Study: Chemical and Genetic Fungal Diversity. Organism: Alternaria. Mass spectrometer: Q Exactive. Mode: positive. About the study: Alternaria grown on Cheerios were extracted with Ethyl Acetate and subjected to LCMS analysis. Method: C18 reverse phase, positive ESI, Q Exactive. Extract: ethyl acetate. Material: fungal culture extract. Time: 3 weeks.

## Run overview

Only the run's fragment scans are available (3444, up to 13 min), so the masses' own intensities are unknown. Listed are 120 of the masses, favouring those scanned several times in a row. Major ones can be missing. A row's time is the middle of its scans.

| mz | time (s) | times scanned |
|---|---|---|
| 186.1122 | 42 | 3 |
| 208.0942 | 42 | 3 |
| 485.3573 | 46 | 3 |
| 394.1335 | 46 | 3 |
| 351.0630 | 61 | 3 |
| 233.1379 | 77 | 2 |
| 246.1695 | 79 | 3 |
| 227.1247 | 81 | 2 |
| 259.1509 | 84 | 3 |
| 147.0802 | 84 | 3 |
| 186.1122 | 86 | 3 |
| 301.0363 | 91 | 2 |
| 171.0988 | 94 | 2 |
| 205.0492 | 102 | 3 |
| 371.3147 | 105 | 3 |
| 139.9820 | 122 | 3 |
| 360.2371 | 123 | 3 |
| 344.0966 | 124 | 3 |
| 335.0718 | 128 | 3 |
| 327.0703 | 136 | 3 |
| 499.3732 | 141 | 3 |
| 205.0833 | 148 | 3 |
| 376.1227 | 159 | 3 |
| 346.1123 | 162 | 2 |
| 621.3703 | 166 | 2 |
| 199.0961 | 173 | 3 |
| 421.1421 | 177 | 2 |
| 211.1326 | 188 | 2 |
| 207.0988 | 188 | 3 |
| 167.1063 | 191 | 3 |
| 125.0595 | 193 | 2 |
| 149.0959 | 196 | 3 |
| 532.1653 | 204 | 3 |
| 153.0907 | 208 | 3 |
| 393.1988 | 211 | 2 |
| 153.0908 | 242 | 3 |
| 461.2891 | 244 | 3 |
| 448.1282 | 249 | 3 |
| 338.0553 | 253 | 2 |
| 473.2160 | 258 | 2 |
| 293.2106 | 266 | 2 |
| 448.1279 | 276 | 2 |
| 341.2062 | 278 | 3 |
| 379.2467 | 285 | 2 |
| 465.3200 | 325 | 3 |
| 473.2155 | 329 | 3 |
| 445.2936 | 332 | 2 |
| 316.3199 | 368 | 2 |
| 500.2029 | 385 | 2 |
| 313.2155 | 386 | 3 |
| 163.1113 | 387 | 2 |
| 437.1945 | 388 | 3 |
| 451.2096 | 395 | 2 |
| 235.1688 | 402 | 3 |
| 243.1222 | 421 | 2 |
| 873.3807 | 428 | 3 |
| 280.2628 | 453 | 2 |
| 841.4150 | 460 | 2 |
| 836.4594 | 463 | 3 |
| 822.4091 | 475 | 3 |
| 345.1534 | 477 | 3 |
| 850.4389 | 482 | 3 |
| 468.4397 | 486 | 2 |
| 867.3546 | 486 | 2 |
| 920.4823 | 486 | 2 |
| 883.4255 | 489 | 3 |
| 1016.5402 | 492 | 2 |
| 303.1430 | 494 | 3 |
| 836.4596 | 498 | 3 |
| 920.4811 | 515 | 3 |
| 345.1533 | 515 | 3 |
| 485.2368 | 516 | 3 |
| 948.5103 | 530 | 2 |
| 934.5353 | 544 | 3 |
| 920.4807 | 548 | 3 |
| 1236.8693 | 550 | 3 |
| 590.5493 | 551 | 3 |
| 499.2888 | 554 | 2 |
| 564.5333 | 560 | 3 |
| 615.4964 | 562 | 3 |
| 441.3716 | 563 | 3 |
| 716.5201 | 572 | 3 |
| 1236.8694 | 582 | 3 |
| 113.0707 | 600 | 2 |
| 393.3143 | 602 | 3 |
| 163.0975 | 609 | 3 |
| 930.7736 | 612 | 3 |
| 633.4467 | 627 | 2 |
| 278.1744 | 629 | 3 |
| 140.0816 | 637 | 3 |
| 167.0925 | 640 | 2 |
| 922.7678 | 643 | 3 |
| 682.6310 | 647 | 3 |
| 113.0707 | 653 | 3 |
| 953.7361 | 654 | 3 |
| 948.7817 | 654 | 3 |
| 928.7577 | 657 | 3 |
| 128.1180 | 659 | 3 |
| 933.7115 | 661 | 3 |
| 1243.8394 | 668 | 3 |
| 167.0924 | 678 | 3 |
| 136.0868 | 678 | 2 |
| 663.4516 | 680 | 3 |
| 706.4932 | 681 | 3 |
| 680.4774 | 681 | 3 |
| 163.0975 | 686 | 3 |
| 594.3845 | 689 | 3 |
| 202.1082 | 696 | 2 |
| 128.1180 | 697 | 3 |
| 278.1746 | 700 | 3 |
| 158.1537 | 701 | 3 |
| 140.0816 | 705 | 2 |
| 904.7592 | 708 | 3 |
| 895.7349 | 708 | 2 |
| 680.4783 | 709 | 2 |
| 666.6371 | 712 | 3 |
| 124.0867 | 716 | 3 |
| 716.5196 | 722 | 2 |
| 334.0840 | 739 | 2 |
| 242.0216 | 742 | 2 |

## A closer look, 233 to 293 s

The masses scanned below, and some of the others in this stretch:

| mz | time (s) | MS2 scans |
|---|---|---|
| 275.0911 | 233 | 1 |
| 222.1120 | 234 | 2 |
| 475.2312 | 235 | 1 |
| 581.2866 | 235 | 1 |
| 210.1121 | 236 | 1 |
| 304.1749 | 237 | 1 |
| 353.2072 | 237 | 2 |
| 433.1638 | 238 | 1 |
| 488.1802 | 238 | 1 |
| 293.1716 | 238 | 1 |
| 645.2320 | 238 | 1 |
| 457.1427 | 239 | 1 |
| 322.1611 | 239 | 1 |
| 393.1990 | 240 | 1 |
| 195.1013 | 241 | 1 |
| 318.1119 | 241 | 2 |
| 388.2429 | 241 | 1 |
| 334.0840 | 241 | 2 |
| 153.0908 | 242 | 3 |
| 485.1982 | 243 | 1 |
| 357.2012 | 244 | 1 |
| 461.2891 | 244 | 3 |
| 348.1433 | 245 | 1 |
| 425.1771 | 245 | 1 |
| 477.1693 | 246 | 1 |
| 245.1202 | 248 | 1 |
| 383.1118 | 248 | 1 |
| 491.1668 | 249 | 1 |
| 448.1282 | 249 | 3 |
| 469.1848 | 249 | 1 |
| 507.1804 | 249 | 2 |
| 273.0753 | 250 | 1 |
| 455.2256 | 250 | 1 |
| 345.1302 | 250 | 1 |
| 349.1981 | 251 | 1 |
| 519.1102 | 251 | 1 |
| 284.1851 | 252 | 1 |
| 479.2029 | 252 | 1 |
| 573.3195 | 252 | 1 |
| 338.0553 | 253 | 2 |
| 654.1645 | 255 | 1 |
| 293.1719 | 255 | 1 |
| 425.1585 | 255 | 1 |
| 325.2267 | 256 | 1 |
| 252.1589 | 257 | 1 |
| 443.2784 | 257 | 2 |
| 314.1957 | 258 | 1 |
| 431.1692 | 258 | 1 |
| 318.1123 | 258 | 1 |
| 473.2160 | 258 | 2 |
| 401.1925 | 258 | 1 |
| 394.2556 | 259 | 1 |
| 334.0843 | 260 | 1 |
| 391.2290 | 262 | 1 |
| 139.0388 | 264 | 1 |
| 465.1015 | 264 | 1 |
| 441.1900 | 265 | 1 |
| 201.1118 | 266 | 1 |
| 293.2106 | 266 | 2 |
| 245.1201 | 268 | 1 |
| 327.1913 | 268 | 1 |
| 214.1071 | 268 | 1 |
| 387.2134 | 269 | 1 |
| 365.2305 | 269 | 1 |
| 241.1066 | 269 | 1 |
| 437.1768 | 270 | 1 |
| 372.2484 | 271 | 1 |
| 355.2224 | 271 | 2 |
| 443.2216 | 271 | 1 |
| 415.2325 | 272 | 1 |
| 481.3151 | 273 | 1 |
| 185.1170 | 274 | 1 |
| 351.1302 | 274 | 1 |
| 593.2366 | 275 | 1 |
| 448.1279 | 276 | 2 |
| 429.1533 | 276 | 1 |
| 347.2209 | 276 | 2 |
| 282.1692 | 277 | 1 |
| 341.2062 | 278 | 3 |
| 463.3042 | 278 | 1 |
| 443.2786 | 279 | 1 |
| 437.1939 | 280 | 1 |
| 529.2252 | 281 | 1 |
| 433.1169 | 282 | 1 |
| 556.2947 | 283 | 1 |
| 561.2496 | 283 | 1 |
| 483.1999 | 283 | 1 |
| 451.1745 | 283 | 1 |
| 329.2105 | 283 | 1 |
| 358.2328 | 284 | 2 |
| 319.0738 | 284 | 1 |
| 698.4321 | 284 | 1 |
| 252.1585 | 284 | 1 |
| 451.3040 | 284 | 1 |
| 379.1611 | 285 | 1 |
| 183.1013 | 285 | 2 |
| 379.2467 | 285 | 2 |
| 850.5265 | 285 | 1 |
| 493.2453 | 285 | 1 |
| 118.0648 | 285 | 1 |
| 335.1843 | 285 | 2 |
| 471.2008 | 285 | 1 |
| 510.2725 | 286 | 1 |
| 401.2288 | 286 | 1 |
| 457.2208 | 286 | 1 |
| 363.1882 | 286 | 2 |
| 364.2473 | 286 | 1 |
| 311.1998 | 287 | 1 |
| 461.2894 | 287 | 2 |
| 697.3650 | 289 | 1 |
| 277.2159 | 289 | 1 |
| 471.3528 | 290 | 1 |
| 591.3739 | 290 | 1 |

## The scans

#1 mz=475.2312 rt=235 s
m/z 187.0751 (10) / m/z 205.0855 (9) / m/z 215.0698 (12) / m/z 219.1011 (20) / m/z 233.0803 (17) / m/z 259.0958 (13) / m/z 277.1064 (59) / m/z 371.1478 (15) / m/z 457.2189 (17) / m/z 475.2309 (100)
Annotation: Composition C26H35O8+; not identified further.
Peak assignments:
187.0751 = C12H11O2+
205.0855 = C12H13O3+
215.0698 = C13H11O3+
219.1011 = C13H15O3+
233.0803 = C13H13O4+
259.0958 = C15H15O4+
277.1064 = C15H17O5+ (C11H18O3 lost)
371.1478 = C21H23O6+ (C5H12O2 lost)
475.2309 = C26H35O8+ precursor

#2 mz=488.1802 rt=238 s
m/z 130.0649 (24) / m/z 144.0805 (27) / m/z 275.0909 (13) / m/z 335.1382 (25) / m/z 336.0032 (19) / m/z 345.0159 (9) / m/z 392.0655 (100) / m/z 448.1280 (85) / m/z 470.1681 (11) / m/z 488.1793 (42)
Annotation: Tentative composition C27H26N3O6+. Much of the strong signal is not assigned to this ion.

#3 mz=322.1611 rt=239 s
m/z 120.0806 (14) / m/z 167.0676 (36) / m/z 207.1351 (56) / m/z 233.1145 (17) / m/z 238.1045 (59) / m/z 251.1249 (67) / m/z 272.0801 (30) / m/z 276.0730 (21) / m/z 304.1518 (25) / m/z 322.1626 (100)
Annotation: Ion C15H25NNaO5+, likely [M+Na]+ of C15H25NO5; structure open. Likely class: Carboxylic acids and derivatives.
Peak assignments:
120.0806 = C8H10N+
167.0676 = C7H12NaO3+ (C8H13NO2 lost)
207.1351 = C11H20NaO2+ (C4H5NO3 lost)
233.1145 = C12H18NaO3+ (C3H7NO2 lost)
238.1045 = C10H17NNaO4+ (C5H8O lost)
251.1249 = C12H20NaO4+ (C3H5NO lost)
304.1518 = C15H23NNaO4+ (H2O lost)
322.1626 = C15H25NNaO5+ precursor

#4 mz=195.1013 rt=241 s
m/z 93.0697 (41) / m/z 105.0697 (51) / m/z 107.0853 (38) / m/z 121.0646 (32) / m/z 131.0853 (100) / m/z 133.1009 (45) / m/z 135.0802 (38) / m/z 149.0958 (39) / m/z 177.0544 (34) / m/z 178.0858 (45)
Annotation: Ion C11H15O3+, likely [M+H]+ of C11H14O3; structure open. This scan alone may not settle the call.
Peak assignments:
93.0697 = C7H9+ (C4H6O3 lost)
105.0697 = C8H9+ (C3H6O3 lost)
107.0853 = C8H11+ (C3H4O3 lost)
121.0646 = C8H9O+ (C3H6O2 lost)
131.0853 = C10H11+ (CH2O2 + H2O lost)
133.1009 = C10H13+ (CH2O3 lost)
135.0802 = C9H11O+ (C2H4O2 lost)
149.0958 = C10H13O+ (CH2O2 lost)

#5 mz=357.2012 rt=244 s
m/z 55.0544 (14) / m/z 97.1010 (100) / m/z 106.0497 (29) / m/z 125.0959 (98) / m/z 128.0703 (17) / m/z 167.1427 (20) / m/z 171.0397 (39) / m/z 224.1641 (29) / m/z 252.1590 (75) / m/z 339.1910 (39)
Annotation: Composition C17H29N2O6+; not identified further. Likely class: Carboxylic acids and derivatives.
Peak assignments:
55.0544 = C4H7+
97.1010 = C7H13+
106.0497 = C3H8NO3+
125.0959 = C8H13O+
128.0703 = C6H10NO2+
167.1427 = C11H19O+ (C6H10N2O5 lost)
171.0397 = C6H7N2O4+ (C11H22O2 lost)
224.1641 = C13H22NO2+ (C4H7NO4 lost)
252.1590 = C14H22NO3+ (C3H7NO3 lost)
339.1910 = C17H27N2O5+ (H2O lost)

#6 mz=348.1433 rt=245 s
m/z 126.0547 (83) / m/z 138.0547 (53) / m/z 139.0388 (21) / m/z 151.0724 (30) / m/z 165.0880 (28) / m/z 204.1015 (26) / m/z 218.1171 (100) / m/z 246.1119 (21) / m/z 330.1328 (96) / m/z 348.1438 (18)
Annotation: Ion C18H22NO6+, likely [M+H]+ of C18H21NO6; structure open.
Peak assignments:
126.0547 = C6H8NO2+
138.0547 = C7H8NO2+
139.0388 = C7H7O3+
204.1015 = C12H14NO2+ (C6H8O4 lost)
218.1171 = C13H16NO2+ (C5H6O4 lost)
246.1119 = C14H16NO3+ (C4H6O3 lost)
330.1328 = C18H20NO5+ (H2O lost)
348.1438 = C18H22NO6+ precursor

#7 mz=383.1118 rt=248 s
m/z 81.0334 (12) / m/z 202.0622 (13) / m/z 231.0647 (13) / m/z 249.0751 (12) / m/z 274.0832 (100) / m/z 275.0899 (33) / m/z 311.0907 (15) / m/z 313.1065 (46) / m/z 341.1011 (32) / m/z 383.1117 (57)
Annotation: Composition C21H19O7+; not identified further.
Peak assignments:
81.0334 = C5H5O+
202.0622 = C12H10O3+•
231.0647 = C13H11O4+ (C8H8O3 lost)
249.0751 = C13H13O5+ (C8H6O2 lost)
274.0832 = C15H14O5+•
275.0899 = C15H15O5+ (C6H4O2 lost)
311.0907 = C18H15O5+ (C3H4O2 lost)
313.1065 = C18H17O5+ (C3H2O2 lost)
341.1011 = C19H17O6+ (C2H2O lost)
383.1117 = C21H19O7+ precursor

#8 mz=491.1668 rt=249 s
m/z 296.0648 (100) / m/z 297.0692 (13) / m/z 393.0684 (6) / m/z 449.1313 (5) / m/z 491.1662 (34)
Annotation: Composition C26H28NaO8+; not identified further. This ion alone may not settle the call.
Peak assignments:
296.0648 = C15H13NaO5+•
491.1662 = C26H28NaO8+ precursor

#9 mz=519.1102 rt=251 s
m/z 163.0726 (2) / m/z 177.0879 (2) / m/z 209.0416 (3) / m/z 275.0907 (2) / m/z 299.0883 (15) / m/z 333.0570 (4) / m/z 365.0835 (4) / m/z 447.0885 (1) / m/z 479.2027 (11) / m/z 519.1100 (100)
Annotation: Tentative composition C22H24NaO13+.
Peak assignments:
163.0726 = C8H12NaO2+
177.0879 = C9H14NaO2+
209.0416 = C8H10NaO5+
275.0907 = C15H15O5+
299.0883 = C15H16NaO5+
333.0570 = C14H14NaO8+ (C8H10O5 lost)
365.0835 = C15H18NaO9+ (C7H6O4 lost)
447.0885 = C19H20NaO11+ (C3H4O2 lost)
519.1100 = C22H24NaO13+ precursor

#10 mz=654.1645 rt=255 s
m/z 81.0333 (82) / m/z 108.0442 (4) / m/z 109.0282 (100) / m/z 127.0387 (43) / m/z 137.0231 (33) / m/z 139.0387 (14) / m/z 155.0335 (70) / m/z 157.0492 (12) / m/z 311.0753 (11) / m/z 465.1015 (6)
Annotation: Tentative composition C28H32NO17+.
Peak assignments:
81.0333 = C5H5O+
109.0282 = C6H5O2+
127.0387 = C6H7O3+
137.0231 = C7H5O3+
139.0387 = C7H7O3+
155.0335 = C7H7O4+
157.0492 = C7H9O4+
311.0753 = C14H15O8+
465.1015 = C21H21O12+ (C7H11NO5 lost)

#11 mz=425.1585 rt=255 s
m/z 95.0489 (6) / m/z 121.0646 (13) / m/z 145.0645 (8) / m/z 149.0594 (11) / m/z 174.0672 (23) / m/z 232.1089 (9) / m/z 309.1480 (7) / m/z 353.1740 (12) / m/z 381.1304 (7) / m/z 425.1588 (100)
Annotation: Composition C24H25O7+; not identified further.
Peak assignments:
95.0489 = C6H7O+
121.0646 = C8H9O+
145.0645 = C10H9O+
149.0594 = C9H9O2+
174.0672 = C11H10O2+•
232.1089 = C14H16O3+•
309.1480 = C20H21O3+ (C4H4O4 lost)
353.1740 = C22H25O4+ (C2O3 lost)
425.1588 = C24H25O7+ precursor

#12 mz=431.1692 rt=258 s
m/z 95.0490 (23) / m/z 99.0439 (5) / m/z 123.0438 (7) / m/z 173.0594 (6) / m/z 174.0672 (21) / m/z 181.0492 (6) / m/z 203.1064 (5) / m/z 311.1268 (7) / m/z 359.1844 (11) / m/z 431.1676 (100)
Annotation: Tentative composition C23H27O8+.
Peak assignments:
95.0490 = C6H7O+
99.0439 = C5H7O2+
123.0438 = C7H7O2+
173.0594 = C11H9O2+
174.0672 = C11H10O2+•
181.0492 = C9H9O4+
203.1064 = C13H15O2+
311.1268 = C19H19O4+ (C4H8O4 lost)
359.1844 = C21H27O5+ (C2O3 lost)
431.1676 = C23H27O8+ precursor

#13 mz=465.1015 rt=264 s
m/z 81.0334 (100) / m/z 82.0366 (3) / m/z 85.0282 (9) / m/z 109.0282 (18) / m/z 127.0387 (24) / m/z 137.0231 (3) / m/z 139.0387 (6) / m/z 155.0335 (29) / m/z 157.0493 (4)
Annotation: Tentative composition C21H21O12+.
Peak assignments:
81.0334 = C5H5O+
85.0282 = C4H5O2+
109.0282 = C6H5O2+
127.0387 = C6H7O3+
139.0387 = C7H7O3+
155.0335 = C7H7O4+

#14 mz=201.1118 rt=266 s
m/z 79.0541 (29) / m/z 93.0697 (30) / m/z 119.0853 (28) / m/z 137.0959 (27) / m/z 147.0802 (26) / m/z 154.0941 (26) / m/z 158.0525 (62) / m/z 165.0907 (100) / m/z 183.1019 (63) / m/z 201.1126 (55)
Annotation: Ion C10H17O4+, likely [M+H]+ of C10H16O4; structure open.
Peak assignments:
79.0541 = C6H7+ (C4H10O4 lost)
93.0697 = C7H9+ (C3H8O4 lost)
119.0853 = C9H11+
137.0959 = C9H13O+ (CH2O2 + H2O lost)
147.0802 = C10H11O+ (3 H2O lost)
165.0907 = C10H13O2+ (2 H2O lost)
183.1019 = C10H15O3+ (H2O lost)
201.1126 = C10H17O4+ precursor

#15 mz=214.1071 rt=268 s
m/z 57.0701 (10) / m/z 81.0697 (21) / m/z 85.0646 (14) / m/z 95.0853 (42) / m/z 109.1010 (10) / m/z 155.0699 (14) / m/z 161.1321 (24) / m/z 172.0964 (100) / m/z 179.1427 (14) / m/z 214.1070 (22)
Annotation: Composition C10H16NO4+; not identified further.
Peak assignments:
57.0701 = C4H9+ (C6H7NO4 lost)
81.0697 = C6H9+ (C4H7NO4 lost)
85.0646 = C5H9O+ (C5H7NO3 lost)
95.0853 = C7H11+ (C3H5NO4 lost)
109.1010 = C8H13+ (C2H3NO4 lost)
155.0699 = C8H11O3+ (C2H5NO lost)
172.0964 = C8H14NO3+ (C2H2O lost)
214.1070 = C10H16NO4+ precursor

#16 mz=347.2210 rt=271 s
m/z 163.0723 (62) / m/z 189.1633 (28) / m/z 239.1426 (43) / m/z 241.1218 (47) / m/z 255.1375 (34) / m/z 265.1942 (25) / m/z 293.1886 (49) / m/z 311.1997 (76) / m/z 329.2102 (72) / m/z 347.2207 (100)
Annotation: Composition C21H31O4+; not identified further.
Peak assignments:
189.1633 = C14H21+ (C7H10O4 lost)
265.1942 = C20H25+
293.1886 = C21H25O+ (3 H2O lost)
311.1997 = C21H27O2+ (2 H2O lost)
329.2102 = C21H29O3+ (H2O lost)
347.2207 = C21H31O4+ precursor

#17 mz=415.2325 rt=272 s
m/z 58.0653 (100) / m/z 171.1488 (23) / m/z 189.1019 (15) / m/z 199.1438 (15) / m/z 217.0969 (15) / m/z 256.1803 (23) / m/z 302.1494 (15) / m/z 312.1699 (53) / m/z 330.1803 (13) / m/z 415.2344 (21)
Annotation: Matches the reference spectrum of Tentoxin. Formula C22H30N4O4, ion [M+H]+, structure C1NC(=O)C(=Cc2ccccc2)N(C)C(=O)C(CC(C)C)NC(=O)C(C)N(C)C1=O. No standard was run, so an isomer is possible. Compound class: Organic acids and derivatives / Carboxylic acids and derivatives.
Peak assignments:
58.0653 = C3H8N+
171.1488 = C9H19N2O+
189.1019 = C11H13N2O+
199.1438 = C10H19N2O2+
217.0969 = C12H13N2O2+ (C10H18N2O2 lost)
256.1803 = C16H22N3+ (C6H9NO4 lost)
302.1494 = C16H20N3O3+ (C6H11NO lost)
312.1699 = C18H22N3O2+ (C4H9NO2 lost)
330.1803 = C18H24N3O3+ (C4H7NO lost)
415.2344 = C22H31N4O4+ precursor

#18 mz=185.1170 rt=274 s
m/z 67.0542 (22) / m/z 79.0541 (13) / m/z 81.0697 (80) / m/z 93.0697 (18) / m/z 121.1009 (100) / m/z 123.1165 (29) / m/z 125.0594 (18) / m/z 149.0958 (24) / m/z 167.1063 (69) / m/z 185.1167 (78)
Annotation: Ion C10H17O3+, likely [M+H]+ of C10H16O3; structure open.
Peak assignments:
67.0542 = C5H7+ (C5H10O3 lost)
79.0541 = C6H7+ (C4H10O3 lost)
81.0697 = C6H9+ (C4H8O3 lost)
93.0697 = C7H9+ (C3H8O3 lost)
121.1009 = C9H13+ (CH2O2 + H2O lost)
123.1165 = C9H15+ (CH2O3 lost)
125.0594 = C7H9O2+ (C3H8O lost)
149.0958 = C10H13O+ (2 H2O lost)
167.1063 = C10H15O2+ (H2O lost)
185.1167 = C10H17O3+ precursor

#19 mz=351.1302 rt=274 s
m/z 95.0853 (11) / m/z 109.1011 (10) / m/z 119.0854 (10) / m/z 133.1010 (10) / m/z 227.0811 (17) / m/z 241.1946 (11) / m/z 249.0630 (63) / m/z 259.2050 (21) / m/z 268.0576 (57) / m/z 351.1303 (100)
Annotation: Ion C18H20N2NaO4+, likely [M+Na]+ of C18H20N2O4; structure open. This ion alone may not settle the call.
Peak assignments:
95.0853 = C7H11+
109.1011 = C8H13+
119.0854 = C9H11+
133.1010 = C10H13+
227.0811 = C13H11N2O2+ (C5H9NaO2 lost)
249.0630 = C13H10N2NaO2+ (C5H10O2 lost)
268.0576 = C13H11NNaO4+ (C5H9N lost)
351.1303 = C18H20N2NaO4+ precursor

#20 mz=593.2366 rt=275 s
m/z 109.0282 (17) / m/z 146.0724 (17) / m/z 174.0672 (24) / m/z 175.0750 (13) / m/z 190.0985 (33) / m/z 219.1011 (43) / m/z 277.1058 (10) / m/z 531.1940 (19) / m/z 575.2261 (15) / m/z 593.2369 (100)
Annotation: Formula C33H36O10 ([M+H]+), rings plus double bonds: 16. No structure assigned.
Peak assignments:
109.0282 = C6H5O2+
146.0724 = C10H10O+•
174.0672 = C11H10O2+•
175.0750 = C11H11O2+
190.0985 = C12H14O2+•
219.1011 = C13H15O3+
277.1058 = C15H17O5+
575.2261 = C33H35O9+ (H2O lost)
593.2369 = C33H37O10+ precursor

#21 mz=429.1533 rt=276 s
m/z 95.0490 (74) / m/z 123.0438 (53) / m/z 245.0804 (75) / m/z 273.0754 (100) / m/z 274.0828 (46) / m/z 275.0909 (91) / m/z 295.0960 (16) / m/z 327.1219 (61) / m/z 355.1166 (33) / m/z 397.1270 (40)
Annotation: Composition C23H25O8+; not identified further.
Peak assignments:
95.0490 = C6H7O+
123.0438 = C7H7O2+
245.0804 = C14H13O4+ (C9H12O4 lost)
273.0754 = C15H13O5+ (C8H12O3 lost)
274.0828 = C15H14O5+•
275.0909 = C15H15O5+ (C8H10O3 lost)
295.0960 = C18H15O4+ (C5H10O4 lost)
327.1219 = C19H19O5+ (C4H6O3 lost)
355.1166 = C20H19O6+ (C3H6O2 lost)
397.1270 = C22H21O7+ (CH4O lost)

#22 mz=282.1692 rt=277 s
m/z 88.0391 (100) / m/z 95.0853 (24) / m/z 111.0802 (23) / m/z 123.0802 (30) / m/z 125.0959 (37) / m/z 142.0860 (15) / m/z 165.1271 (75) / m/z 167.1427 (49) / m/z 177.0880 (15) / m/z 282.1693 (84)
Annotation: Composition C15H24NO4+; not identified further. Likely class: Carboxylic acids and derivatives.
Peak assignments:
88.0391 = C3H6NO2+ (C12H18O2 lost)
95.0853 = C7H11+ (C8H13NO4 lost)
111.0802 = C7H11O+ (C8H13NO3 lost)
123.0802 = C8H11O+ (C7H13NO3 lost)
125.0959 = C8H13O+ (C7H11NO3 lost)
142.0860 = C7H12NO2+ (C8H12O2 lost)
165.1271 = C11H17O+ (C4H7NO3 lost)
167.1427 = C11H19O+ (C4H5NO3 lost)
282.1693 = C15H24NO4+ precursor

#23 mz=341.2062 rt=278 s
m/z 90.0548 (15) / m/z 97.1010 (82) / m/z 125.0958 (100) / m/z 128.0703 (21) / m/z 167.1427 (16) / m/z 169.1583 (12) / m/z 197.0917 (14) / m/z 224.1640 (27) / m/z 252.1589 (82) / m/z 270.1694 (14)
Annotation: Tentative composition C17H29N2O5+.
Peak assignments:
90.0548 = C3H8NO2+
97.1010 = C7H13+
125.0958 = C8H13O+
128.0703 = C6H10NO2+
167.1427 = C11H19O+ (C6H10N2O4 lost)
169.1583 = C11H21O+ (C6H8N2O4 lost)
197.0917 = C9H13N2O3+ (C8H16O2 lost)
224.1640 = C13H22NO2+ (C4H7NO3 lost)
252.1589 = C14H22NO3+ (C3H7NO2 lost)
270.1694 = C14H24NO4+ (C3H5NO lost)

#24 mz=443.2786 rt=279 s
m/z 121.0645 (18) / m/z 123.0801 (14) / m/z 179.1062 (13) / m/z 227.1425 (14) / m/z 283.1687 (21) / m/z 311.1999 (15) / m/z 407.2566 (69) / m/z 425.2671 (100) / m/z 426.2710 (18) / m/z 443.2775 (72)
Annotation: Composition C27H39O5+; not identified further.
Peak assignments:
121.0645 = C8H9O+
123.0801 = C8H11O+
179.1062 = C11H15O2+
227.1425 = C16H19O+
283.1687 = C19H23O2+ (C8H16O3 lost)
311.1999 = C21H27O2+ (C6H12O3 lost)
407.2566 = C27H35O3+ (2 H2O lost)
425.2671 = C27H37O4+ (H2O lost)
443.2775 = C27H39O5+ precursor

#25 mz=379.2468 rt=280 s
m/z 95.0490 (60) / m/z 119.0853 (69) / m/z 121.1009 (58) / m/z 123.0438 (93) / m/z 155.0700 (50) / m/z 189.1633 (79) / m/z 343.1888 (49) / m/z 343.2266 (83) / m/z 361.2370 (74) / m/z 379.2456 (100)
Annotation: Composition C22H35O5+; not identified further. Likely class: Prenol lipids.
Peak assignments:
95.0490 = C6H7O+
119.0853 = C9H11+
121.1009 = C9H13+
123.0438 = C7H7O2+
155.0700 = C8H11O3+
189.1633 = C14H21+ (C8H14O5 lost)
343.2266 = C22H31O3+ (2 H2O lost)
361.2370 = C22H33O4+ (H2O lost)
379.2456 = C22H35O5+ precursor

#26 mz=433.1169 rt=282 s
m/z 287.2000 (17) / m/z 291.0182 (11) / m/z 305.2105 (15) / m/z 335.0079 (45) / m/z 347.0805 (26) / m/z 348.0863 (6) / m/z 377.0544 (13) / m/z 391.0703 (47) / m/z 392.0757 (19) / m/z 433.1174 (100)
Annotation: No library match. Ranked ion formulas (unconfirmed): C27H17N2O4+, score 0.23. Losses from the precursor: C3H6 to 391.0703, C4H8 to 377.0544.

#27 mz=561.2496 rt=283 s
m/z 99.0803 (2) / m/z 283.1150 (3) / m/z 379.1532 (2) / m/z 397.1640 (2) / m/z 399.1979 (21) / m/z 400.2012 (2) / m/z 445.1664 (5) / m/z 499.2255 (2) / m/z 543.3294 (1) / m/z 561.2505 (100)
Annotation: Ion C24H42NaO13+, likely [M+Na]+ of C24H42O13; structure open. Likely class: Saccharolipids.
Peak assignments:
99.0803 = C6H11O+
283.1150 = C12H20NaO6+
399.1979 = C18H32NaO8+ (C6H10O5 lost)
445.1664 = C18H30NaO11+ (C6H12O2 lost)
561.2505 = C24H42NaO13+ precursor
Candidates for C24H42O13 [M+Na]+, with the chance of each:
0.09 CCC(C)CC(=O)OC1C(CO)OC(OC2(CO)OC(CO)C(O)C2O)C(OC(=O)CC(C)CC)C1O
0.04 CCCCCC(=O)OC(C(=O)CCCCC)C1(OC2OC(CO)C(O)C(O)C2O)OC(CO)C(O)C1O
0.87 not listed

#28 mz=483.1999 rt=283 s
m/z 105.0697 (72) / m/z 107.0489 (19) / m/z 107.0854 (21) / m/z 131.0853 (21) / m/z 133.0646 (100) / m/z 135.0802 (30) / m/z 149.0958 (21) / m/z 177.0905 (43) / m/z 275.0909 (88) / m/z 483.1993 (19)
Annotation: Composition C27H31O8+; not identified further.
Peak assignments:
105.0697 = C8H9+
107.0489 = C7H7O+
107.0854 = C8H11+
131.0853 = C10H11+
133.0646 = C9H9O+
135.0802 = C9H11O+
149.0958 = C10H13O+
177.0905 = C11H13O2+
275.0909 = C15H15O5+
483.1993 = C27H31O8+ precursor

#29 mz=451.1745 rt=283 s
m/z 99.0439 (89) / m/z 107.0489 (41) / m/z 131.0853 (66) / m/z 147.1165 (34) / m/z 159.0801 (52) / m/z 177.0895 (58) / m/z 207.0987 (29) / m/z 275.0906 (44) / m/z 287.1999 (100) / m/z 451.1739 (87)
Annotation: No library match. No formula scored well. Small ions: 147.1165 C11H15+, 131.0853 C10H11+, 107.0489 C7H7O+, 99.0439 C5H7O2+.

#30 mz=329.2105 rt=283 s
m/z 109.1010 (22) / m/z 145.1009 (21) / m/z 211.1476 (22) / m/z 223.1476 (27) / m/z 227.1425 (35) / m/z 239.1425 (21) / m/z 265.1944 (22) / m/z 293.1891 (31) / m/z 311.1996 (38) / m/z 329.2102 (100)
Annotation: Composition C21H29O3+; not identified further.
Peak assignments:
109.1010 = C8H13+
145.1009 = C11H13+ (C10H16O3 lost)
211.1476 = C16H19+ (C5H10O3 lost)
223.1476 = C17H19+ (C4H10O3 lost)
227.1425 = C16H19O+ (C5H10O2 lost)
239.1425 = C17H19O+ (C4H10O2 lost)
265.1944 = C20H25+ (CH2O2 + H2O lost)
293.1891 = C21H25O+ (2 H2O lost)
311.1996 = C21H27O2+ (H2O lost)
329.2102 = C21H29O3+ precursor

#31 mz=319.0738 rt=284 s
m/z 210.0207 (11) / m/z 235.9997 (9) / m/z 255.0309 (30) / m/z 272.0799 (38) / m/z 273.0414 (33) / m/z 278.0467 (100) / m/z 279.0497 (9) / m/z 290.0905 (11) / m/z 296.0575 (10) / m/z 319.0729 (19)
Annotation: Probably not a sample metabolite as such: iron adduct ion, FeC14H19N2O3+.

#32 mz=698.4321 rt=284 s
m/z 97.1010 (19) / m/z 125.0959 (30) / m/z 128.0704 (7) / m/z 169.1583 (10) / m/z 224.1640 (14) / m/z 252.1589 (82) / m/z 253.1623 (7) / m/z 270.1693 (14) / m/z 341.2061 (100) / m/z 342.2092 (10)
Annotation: Ion C34H60N5O10+, likely [2M+NH4]+ of C17H28N2O5; structure open. Likely class: Carboxylic acids and derivatives. This ion alone may not settle the call.
Peak assignments:
97.1010 = C7H13+
125.0959 = C8H13O+
128.0704 = C6H10NO2+
169.1583 = C11H21O+
224.1640 = C13H22NO2+
252.1589 = C14H22NO3+
270.1693 = C14H24NO4+
341.2061 = C17H29N2O5+

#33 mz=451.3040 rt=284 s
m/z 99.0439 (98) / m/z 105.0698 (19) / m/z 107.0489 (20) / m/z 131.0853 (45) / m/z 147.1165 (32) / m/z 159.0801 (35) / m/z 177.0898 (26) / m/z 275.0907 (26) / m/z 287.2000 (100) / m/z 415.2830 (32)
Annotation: Tentative composition C26H43O6+.
Peak assignments:
99.0439 = C5H7O2+
105.0698 = C8H9+
107.0489 = C7H7O+
131.0853 = C10H11+
147.1165 = C11H15+
159.0801 = C11H11O+
177.0898 = C11H13O2+
287.2000 = C19H27O2+ (C7H16O4 lost)
415.2830 = C26H39O4+ (2 H2O lost)

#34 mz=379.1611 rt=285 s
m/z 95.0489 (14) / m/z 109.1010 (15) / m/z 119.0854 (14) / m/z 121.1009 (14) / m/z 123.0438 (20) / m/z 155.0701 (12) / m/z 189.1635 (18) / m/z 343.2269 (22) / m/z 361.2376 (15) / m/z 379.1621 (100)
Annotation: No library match. No formula scored well. Small ions: 155.0701 C8H11O3+, 123.0438 C7H7O2+, 121.1009 C9H13+, 119.0854 C9H11+, 109.1010 C8H13+, 95.0489 C6H7O+.

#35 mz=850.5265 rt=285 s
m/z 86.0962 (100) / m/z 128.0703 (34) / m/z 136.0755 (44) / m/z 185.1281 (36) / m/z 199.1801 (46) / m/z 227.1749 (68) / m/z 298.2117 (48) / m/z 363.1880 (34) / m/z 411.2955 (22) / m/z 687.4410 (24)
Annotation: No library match. No formula scored well. Small ions: 136.0755 C8H10NO+, 128.0703 C6H10NO2+, 86.0962 C5H12N+. Commonly read as 136.0755 (tyrosine immonium), 86.0962 (leucine or isoleucine immonium), though other structures fit.

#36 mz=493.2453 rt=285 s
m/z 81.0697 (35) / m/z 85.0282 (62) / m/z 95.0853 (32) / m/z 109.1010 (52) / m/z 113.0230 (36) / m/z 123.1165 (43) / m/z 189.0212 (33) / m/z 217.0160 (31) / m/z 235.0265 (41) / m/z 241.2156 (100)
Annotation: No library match. Ranked ion formulas (unconfirmed): C23H41O9S+, score 0.18. Small ions: 123.1165 C9H15+, 113.0230 C5H5O3+, 109.1010 C8H13+, 95.0853 C7H11+, 85.0282 C4H5O2+, 81.0697 C6H9+.

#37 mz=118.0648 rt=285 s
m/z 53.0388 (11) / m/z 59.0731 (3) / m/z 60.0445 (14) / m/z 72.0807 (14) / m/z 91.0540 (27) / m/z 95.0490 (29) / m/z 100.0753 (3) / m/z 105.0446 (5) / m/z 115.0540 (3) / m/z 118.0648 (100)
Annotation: Tentative composition C8H8N+.

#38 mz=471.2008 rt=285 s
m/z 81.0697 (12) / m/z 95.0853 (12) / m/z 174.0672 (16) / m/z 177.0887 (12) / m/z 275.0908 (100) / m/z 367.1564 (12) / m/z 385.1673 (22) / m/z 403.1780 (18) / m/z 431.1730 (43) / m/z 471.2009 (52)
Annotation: Tentative composition C26H31O8+.
Peak assignments:
81.0697 = C6H9+
95.0853 = C7H11+
174.0672 = C11H10O2+•
275.0908 = C15H15O5+ (C11H16O3 lost)
471.2009 = C26H31O8+ precursor

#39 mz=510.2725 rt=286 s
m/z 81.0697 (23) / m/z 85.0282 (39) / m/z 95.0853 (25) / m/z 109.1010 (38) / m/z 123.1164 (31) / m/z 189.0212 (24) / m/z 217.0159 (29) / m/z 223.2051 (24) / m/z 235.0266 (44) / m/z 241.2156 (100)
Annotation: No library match. No formula scored well. Small ions: 123.1164 C9H15+, 109.1010 C8H13+, 95.0853 C7H11+, 85.0282 C4H5O2+, 81.0697 C6H9+.

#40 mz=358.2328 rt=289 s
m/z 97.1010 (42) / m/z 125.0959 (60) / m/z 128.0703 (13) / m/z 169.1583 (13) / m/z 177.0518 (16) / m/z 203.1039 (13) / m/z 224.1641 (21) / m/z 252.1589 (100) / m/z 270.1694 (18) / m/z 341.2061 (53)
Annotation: Comes out with scan 32, and the two masses fit one molecule, C17H28N2O5, as [2M+NH4]+ there and [M+NH4]+ here. That would make the ion C17H32N3O5+.
Peak assignments:
97.1010 = C7H13+
125.0959 = C8H13O+
128.0703 = C6H10NO2+
169.1583 = C11H21O+ (C6H11N3O4 lost)
224.1641 = C13H22NO2+ (C4H10N2O3 lost)
252.1589 = C14H22NO3+ (C3H10N2O2 lost)
270.1694 = C14H24NO4+ (C3H8N2O lost)
341.2061 = C17H29N2O5+ (NH3 lost)

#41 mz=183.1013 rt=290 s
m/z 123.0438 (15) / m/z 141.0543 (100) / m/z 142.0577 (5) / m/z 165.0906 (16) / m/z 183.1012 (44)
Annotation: Composition C10H15O3+; not identified further.
Peak assignments:
123.0438 = C7H7O2+ (C3H8O lost)
141.0543 = C7H9O3+ (C3H6 lost)
165.0906 = C10H13O2+ (H2O lost)
183.1012 = C10H15O3+ precursor

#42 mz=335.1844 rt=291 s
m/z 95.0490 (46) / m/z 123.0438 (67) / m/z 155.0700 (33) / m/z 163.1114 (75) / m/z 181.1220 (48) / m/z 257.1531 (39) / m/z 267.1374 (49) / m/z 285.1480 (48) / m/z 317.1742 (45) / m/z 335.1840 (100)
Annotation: Composition C19H27O5+; not identified further.
Peak assignments:
95.0490 = C6H7O+
123.0438 = C7H7O2+
155.0700 = C8H11O3+ (C11H16O2 lost)
163.1114 = C11H15O+ (C8H12O4 lost)
181.1220 = C11H17O2+ (C8H10O3 lost)
257.1531 = C17H21O2+ (C2H6O3 lost)
267.1374 = C18H19O2+
285.1480 = C18H21O3+
317.1742 = C19H25O4+ (H2O lost)
335.1840 = C19H27O5+ precursor

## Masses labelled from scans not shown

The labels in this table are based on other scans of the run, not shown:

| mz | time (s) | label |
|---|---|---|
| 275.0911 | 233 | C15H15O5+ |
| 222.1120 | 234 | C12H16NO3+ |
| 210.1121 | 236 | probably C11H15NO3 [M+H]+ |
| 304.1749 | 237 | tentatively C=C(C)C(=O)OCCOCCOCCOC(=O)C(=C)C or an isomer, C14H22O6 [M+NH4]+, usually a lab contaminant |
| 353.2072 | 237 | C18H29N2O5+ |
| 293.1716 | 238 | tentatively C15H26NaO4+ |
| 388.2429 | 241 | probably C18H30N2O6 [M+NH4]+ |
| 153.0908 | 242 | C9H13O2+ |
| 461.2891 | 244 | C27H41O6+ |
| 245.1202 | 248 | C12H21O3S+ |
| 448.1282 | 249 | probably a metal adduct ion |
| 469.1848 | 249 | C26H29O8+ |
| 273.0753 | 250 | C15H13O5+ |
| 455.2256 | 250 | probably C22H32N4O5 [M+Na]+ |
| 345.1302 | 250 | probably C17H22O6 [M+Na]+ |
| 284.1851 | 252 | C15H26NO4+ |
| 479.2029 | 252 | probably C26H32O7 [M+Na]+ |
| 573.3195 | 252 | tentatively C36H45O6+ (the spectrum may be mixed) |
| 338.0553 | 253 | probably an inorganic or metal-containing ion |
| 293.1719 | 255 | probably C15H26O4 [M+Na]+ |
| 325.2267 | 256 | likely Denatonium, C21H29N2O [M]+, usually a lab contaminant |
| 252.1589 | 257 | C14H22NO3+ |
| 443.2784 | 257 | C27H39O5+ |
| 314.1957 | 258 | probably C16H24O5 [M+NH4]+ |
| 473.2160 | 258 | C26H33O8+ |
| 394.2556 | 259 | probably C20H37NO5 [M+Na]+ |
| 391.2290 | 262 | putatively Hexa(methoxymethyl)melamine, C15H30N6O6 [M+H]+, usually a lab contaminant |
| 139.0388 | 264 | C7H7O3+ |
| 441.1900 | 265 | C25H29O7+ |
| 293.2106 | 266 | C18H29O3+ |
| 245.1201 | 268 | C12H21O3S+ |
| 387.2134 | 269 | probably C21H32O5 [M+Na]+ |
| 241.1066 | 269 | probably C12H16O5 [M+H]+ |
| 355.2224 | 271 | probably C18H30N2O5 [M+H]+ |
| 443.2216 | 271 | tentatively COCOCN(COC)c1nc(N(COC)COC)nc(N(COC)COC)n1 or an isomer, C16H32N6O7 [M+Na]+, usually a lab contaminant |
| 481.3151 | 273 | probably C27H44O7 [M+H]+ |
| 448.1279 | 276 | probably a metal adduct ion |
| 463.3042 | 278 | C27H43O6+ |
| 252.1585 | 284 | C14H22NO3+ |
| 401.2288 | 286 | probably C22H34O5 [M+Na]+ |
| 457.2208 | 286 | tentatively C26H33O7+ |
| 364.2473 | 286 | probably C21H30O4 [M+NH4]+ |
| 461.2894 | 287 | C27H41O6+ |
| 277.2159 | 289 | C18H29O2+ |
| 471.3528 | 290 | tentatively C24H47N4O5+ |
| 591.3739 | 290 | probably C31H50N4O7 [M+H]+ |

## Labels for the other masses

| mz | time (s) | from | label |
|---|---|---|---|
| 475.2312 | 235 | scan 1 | C26H35O8+ |
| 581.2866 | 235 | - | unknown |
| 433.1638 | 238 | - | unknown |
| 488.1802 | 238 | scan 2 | tentatively C27H26N3O6+ (the spectrum may be mixed) |
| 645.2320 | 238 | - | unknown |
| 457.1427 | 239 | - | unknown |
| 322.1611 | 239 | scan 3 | probably C15H25NO5 [M+Na]+ |
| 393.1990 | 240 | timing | probably [M+Na]+ of the molecule that gives 388.2429 (C18H30N2O6) |
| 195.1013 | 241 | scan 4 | probably C11H14O3 [M+H]+ |
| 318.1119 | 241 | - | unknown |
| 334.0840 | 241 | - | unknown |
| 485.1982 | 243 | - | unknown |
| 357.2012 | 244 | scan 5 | C17H29N2O6+ |
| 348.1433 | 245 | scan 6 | probably C18H21NO6 [M+H]+ |
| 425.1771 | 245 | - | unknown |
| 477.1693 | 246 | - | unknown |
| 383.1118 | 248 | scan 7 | C21H19O7+ |
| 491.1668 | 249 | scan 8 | probably C26H28NaO8+ |
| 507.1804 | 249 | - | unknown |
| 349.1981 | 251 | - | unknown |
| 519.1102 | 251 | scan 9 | tentatively C22H24NaO13+ |
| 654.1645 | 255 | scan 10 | tentatively C28H32NO17+ |
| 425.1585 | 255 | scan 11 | C24H25O7+ |
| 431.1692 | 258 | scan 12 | tentatively C23H27O8+ |
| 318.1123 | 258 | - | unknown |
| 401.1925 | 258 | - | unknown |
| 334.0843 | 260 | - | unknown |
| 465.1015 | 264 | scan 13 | tentatively C21H21O12+ |
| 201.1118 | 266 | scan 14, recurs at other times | probably C10H16O4 [M+H]+ (perhaps background, or a peak's tail) |
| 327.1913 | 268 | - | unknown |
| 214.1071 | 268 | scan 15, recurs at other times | C10H16NO4+ (perhaps background, or a peak's tail) |
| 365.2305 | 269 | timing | probably [M+H]+ of the molecule that gives 387.2134 (C21H32O5) |
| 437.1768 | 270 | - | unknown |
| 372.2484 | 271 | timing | probably [M+NH4]+ of the molecule that gives 355.2224 (C18H30N2O5) |
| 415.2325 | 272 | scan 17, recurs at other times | putatively Tentoxin or an isomer, C22H30N4O4 [M+H]+ (perhaps background, or a peak's tail) |
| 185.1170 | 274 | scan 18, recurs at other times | probably C10H16O3 [M+H]+ (perhaps background, or a peak's tail) |
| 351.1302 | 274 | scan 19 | probably C18H20N2O4 [M+Na]+ |
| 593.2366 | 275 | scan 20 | probably C33H36O10 [M+H]+ |
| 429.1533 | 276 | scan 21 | C23H25O8+ |
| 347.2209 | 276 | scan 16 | C21H31O4+ |
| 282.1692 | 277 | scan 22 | C15H24NO4+ |
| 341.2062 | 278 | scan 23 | tentatively C17H29N2O5+ |
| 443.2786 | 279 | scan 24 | C27H39O5+ |
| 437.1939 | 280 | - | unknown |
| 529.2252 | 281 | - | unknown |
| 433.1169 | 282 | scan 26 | unknown |
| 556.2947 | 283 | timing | probably [M+NH4]+ of the molecule that gives 561.2496 (C24H42O13) |
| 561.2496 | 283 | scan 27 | probably C24H42O13 [M+Na]+ |
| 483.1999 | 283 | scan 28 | C27H31O8+ |
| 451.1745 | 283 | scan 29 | unknown |
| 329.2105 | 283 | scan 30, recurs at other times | C21H29O3+ (perhaps background, or a peak's tail) |
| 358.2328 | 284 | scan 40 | probably C17H28N2O5 [M+NH4]+ |
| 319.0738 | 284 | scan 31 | probably an iron adduct ion |
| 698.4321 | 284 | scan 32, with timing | probably [2M+NH4]+ of the molecule that gives 358.2328 (C17H28N2O5) |
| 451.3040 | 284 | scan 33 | tentatively C26H43O6+ |
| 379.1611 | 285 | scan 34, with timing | probably [M+K]+ of the molecule that gives 358.2328 (C17H28N2O5) |
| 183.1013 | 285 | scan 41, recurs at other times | C10H15O3+ (perhaps background, or a peak's tail) |
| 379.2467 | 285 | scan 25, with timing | probably [M+H]+ of the molecule that gives 401.2288 (C22H34O5) |
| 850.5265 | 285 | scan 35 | unknown |
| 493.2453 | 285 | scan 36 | unknown |
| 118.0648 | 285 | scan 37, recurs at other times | tentatively C8H8N+ (perhaps background, or a peak's tail) |
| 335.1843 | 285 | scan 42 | C19H27O5+ |
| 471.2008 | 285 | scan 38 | tentatively C26H31O8+ |
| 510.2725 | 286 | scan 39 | unknown |
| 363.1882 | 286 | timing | probably [M+Na]+ of the molecule that gives 358.2328 (C17H28N2O5) |
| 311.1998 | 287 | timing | probably [M+H-2H2O]+ of the molecule that gives 364.2473 (C21H30O4) |
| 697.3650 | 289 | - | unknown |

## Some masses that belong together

- At 241 s, 2 masses probably come from one molecule, C18H30N2O6: 388.2429 [M+NH4]+ and 393.1990 [M+Na]+.
- At 269 s, 2 masses probably come from one molecule, C21H32O5: 387.2134 [M+Na]+ and 365.2305 [M+H]+.
- At 271 s, 2 masses probably come from one molecule, C18H30N2O5: 355.2224 [M+H]+ and 372.2484 [M+NH4]+.
- At 283 s, 2 masses probably come from one molecule, C24H42O13: 561.2496 [M+Na]+ and 556.2947 [M+NH4]+.
- At 284 s, 4 masses probably come from one molecule, C17H28N2O5: 358.2328 [M+NH4]+, 363.1882 [M+Na]+, 379.1611 [M+K]+ and 698.4321 [2M+NH4]+.
- At 286 s, 2 masses probably come from one molecule, C22H34O5: 401.2288 [M+Na]+ and 379.2467 [M+H]+.
- At 286 s, 2 masses probably come from one molecule, C21H30O4: 364.2473 [M+NH4]+ and 311.1998 [M+H-2H2O]+.